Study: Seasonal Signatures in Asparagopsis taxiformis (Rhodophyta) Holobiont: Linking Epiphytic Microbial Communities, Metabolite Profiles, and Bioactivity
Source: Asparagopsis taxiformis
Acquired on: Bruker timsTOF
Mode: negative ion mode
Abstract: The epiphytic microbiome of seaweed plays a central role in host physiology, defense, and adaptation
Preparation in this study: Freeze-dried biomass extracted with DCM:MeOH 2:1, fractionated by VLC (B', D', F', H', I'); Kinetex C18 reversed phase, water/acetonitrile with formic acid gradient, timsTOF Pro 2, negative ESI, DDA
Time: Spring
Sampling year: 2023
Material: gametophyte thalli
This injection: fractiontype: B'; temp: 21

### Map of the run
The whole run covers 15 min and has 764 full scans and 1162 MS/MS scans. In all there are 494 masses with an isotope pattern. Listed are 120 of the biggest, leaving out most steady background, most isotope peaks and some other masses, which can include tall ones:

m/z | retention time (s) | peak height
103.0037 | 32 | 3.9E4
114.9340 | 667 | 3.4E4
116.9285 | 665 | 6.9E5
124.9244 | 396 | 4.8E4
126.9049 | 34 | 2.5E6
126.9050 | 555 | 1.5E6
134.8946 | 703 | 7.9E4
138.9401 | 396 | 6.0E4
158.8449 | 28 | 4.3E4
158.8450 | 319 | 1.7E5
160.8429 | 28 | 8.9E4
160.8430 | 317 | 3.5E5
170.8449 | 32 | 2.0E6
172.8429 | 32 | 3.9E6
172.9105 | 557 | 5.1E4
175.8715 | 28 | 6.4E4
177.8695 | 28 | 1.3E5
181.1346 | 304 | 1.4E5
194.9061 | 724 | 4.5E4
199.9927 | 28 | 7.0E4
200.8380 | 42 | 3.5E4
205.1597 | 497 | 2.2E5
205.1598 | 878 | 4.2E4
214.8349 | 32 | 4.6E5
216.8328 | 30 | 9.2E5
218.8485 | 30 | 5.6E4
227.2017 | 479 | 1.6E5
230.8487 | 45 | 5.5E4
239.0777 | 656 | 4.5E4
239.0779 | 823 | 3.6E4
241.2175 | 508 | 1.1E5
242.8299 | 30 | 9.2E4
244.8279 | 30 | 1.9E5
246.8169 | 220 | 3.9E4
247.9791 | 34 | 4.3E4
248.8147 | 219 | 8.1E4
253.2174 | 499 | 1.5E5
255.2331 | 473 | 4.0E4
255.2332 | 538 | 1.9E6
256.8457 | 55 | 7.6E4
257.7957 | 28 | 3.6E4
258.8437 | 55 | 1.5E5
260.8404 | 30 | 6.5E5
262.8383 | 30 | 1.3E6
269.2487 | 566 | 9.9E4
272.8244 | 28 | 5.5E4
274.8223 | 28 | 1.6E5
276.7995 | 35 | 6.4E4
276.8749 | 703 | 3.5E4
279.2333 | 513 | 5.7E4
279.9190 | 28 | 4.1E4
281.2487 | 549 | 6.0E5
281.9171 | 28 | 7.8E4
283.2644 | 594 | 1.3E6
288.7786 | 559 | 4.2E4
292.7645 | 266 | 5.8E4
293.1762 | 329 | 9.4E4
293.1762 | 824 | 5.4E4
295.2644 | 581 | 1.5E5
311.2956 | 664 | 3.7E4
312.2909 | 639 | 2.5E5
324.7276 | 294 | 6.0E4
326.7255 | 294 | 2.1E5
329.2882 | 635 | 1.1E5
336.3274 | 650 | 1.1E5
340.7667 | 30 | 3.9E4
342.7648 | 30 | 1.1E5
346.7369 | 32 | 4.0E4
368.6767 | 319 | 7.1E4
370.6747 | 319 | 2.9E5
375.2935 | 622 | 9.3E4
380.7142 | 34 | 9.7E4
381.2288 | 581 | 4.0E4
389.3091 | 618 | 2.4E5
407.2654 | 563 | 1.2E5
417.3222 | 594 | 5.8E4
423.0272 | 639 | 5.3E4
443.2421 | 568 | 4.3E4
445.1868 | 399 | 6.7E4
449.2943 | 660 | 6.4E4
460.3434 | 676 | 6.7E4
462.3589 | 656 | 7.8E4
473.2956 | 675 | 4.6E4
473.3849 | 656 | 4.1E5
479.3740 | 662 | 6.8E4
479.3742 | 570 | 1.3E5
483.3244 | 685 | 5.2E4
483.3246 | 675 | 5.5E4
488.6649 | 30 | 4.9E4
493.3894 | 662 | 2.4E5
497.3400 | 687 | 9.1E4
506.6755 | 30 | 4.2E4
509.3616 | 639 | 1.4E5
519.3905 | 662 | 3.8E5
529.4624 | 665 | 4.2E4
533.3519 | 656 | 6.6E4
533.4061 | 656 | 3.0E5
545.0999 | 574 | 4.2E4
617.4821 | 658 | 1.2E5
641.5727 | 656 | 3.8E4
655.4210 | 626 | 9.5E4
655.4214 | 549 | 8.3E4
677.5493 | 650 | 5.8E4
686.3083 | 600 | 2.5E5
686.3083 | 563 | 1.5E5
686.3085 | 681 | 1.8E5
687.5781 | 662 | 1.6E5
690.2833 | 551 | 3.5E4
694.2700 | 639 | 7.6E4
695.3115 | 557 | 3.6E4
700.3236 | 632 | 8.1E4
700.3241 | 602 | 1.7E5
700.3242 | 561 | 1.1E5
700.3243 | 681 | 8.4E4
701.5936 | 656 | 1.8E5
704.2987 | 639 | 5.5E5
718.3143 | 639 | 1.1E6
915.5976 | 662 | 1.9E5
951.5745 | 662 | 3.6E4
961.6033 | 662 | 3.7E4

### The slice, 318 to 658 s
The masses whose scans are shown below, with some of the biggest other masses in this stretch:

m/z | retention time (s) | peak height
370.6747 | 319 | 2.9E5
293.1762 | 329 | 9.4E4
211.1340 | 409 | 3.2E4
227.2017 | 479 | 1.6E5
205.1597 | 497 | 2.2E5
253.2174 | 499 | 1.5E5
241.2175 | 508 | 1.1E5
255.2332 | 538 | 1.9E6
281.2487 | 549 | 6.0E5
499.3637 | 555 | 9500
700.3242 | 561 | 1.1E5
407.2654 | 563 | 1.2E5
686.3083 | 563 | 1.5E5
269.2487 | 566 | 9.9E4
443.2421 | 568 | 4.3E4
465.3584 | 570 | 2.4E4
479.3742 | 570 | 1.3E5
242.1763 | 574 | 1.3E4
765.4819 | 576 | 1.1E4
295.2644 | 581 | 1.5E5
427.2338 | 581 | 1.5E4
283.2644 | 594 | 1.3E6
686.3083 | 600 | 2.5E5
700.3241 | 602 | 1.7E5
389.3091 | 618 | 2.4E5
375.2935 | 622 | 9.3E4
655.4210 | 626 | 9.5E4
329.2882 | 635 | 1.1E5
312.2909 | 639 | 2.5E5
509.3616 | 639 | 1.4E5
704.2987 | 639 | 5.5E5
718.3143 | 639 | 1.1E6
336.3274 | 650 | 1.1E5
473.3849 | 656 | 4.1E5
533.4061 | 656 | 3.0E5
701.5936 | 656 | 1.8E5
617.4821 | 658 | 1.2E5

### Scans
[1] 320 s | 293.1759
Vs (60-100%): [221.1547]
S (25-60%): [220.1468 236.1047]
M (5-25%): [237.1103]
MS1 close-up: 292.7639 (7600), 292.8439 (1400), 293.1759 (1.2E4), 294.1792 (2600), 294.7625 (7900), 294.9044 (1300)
C17H25O4-; most likely C17H26O4 as [M-H]-. No structure assigned.
Candidates for C17H26O4 [M-H]-, with the chance of each: CC(C)(C)C1=CC(O)(CCC(=O)O)C=C(C(C)(C)C)C1=O, p=0.11; (3,5-ditert-butyl-4-hydroxyphenyl) 3-hydroxypropanoate, CC(C)(C)c1cc(OC(=O)CCO)cc(C(C)(C)C)c1O, p=0.08; other, p=0.81
Fragment ions: 220.1468: C14H20O2-•; 221.1547: C14H21O2- loss of C3H4O2; 236.1047: C13H16O4-•

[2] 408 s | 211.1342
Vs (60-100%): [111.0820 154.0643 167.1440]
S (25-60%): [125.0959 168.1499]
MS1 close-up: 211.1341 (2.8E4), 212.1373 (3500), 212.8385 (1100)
C12H19O3-; most likely C12H20O3 as [M-H]-. No structure assigned.
Candidates for C12H20O3 [M-H]-, with the chance of each: 2-tert-butyl-5,5-dimethyl-4-oxohex-2-enoic acid, CC(C)(C)C(=O)C=C(C(=O)O)C(C)(C)C, p=0.06; 3,3-bis(2-methylpropyl)oxolane-2,5-dione, CC(C)CC1(CC(C)C)CC(=O)OC1=O, p=0.06; 3,5-ditert-butyl-5-hydroxyfuran-2-one, CC(C)(C)C1=CC(O)(C(C)(C)C)OC1=O, p=0.06; 3,4-ditert-butyloxolane-2,5-dione, CC(C)(C)C1C(=O)OC(=O)C1C(C)(C)C, p=0.03; other, p=0.79
Fragment ions: 111.0820: C7H11O-; 154.0643: C8H10O3-•; 167.1440: C11H19O- loss of CO2

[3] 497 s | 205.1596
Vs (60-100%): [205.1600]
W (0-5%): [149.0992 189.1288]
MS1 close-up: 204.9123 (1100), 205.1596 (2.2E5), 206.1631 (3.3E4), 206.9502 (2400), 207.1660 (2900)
C14H21O-; most likely C14H22O as [M-H]-. No structure assigned.
Candidates for C14H22O [M-H]-, with the chance of each: 2,4-di-tert-Butylphenol, CC(C)(C)c1ccc(O)c(C(C)(C)C)c1, p=0.10; other, p=0.90
Fragment ions: 189.1288: C13H17O- loss of CH4; 205.1600: precursor

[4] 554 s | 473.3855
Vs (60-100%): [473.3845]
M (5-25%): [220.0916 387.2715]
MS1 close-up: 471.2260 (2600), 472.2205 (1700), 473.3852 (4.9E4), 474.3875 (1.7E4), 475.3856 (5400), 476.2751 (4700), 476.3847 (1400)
Tentative composition C27H53O6-. This ion alone may not settle the call.

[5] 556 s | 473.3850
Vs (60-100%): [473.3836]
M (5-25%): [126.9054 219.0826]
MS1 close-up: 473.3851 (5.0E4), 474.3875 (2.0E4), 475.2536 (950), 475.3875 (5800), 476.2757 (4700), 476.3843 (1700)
Tentative composition C27H53O6-. This ion alone may not settle the call.

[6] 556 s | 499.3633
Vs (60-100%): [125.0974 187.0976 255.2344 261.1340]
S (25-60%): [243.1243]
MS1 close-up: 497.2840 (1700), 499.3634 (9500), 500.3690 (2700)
The ion is C28H51O7-. Likely class: Glycerolipids.
Fragment ions: 125.0974: C8H13O-; 187.0976: C9H15O4-; 243.1243: C12H19O5-; 261.1340: C12H21O6-

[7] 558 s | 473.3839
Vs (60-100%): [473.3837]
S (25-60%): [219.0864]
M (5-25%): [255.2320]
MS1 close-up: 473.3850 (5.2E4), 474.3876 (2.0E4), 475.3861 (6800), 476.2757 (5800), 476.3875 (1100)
Tentative composition C27H53O6-. This ion alone may not settle the call.

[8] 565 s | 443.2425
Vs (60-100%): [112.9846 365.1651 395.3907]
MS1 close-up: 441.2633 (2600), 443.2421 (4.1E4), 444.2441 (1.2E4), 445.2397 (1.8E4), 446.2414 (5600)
The ion is C26H35O6-. This scan alone may not settle the call. Some main peaks are unassigned, so the spectrum may be mixed.

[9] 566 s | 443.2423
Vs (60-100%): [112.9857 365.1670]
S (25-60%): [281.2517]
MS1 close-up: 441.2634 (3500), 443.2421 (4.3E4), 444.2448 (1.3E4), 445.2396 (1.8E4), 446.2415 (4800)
Tentative composition C26H35O6-. This scan alone may not settle the call. Some main peaks are unassigned, so the spectrum may be mixed.

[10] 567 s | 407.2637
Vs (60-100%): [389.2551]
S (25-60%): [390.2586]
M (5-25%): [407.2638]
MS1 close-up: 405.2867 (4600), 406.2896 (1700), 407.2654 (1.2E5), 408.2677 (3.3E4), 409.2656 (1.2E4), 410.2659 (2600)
Tentative composition C24H39O3S-. This scan alone may not settle the call.

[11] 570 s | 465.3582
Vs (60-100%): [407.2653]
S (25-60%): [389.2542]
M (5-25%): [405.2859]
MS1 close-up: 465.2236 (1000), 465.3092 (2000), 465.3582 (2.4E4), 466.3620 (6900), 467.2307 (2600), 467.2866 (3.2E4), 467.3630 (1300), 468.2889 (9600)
Tentative composition C28H49O5-. This ion alone may not settle the call. Some main peaks are unassigned, so the spectrum may be mixed.

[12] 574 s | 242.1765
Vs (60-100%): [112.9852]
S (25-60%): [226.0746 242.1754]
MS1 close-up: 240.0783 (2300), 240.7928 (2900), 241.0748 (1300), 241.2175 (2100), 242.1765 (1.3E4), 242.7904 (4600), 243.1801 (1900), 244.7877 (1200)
The ion is C13H24NO3-. This scan alone may not settle the call. Some main peaks are unassigned, so the spectrum may be mixed.

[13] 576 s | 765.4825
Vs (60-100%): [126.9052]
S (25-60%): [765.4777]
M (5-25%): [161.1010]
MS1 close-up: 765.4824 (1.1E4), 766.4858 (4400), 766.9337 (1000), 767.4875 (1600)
The ion is C39H73O12S-. This scan alone may not settle the call. Some main peaks are unassigned, so the spectrum may be mixed.

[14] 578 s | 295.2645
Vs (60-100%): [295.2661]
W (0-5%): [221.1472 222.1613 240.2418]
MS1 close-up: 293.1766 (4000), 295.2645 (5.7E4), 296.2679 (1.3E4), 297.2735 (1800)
Tentative composition C19H35O2-. This scan alone may not settle the call.

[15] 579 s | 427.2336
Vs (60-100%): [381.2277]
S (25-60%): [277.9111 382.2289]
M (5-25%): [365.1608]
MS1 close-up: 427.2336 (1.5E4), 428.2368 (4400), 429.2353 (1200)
The ion is C22H35O8-.
Fragment ions: 365.1608: C19H25O7-; 381.2277: C21H33O6- loss of CH2O2

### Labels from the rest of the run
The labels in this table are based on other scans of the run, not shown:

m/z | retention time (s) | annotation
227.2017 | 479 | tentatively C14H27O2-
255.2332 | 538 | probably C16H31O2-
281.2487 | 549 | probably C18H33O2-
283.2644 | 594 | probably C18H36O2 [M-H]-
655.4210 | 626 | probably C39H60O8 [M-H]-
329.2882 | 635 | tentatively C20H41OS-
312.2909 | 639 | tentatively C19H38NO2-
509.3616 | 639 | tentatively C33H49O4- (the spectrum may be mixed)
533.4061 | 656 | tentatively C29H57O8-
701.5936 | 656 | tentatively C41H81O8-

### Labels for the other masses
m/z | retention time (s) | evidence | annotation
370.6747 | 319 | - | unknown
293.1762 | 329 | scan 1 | probably C17H26O4 [M-H]-
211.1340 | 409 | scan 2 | probably C12H20O3 [M-H]-
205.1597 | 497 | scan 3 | probably C14H22O [M-H]-
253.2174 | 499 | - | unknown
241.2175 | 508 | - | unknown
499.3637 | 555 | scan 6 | C28H51O7-
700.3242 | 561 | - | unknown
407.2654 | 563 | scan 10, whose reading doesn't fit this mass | unknown
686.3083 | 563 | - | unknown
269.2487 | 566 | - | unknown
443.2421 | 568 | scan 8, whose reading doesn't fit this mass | unknown
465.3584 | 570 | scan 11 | tentatively C28H49O5- (the spectrum may be mixed)
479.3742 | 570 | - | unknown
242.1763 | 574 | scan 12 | probably C13H24NO3- (the spectrum may be mixed)
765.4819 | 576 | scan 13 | probably C39H73O12S- (the spectrum may be mixed)
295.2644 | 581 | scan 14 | tentatively C19H35O2-
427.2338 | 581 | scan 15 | C22H35O8-
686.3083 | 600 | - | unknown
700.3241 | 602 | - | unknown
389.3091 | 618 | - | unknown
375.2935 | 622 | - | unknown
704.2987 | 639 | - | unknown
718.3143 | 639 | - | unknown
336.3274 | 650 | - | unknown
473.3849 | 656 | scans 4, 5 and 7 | tentatively C27H53O6-
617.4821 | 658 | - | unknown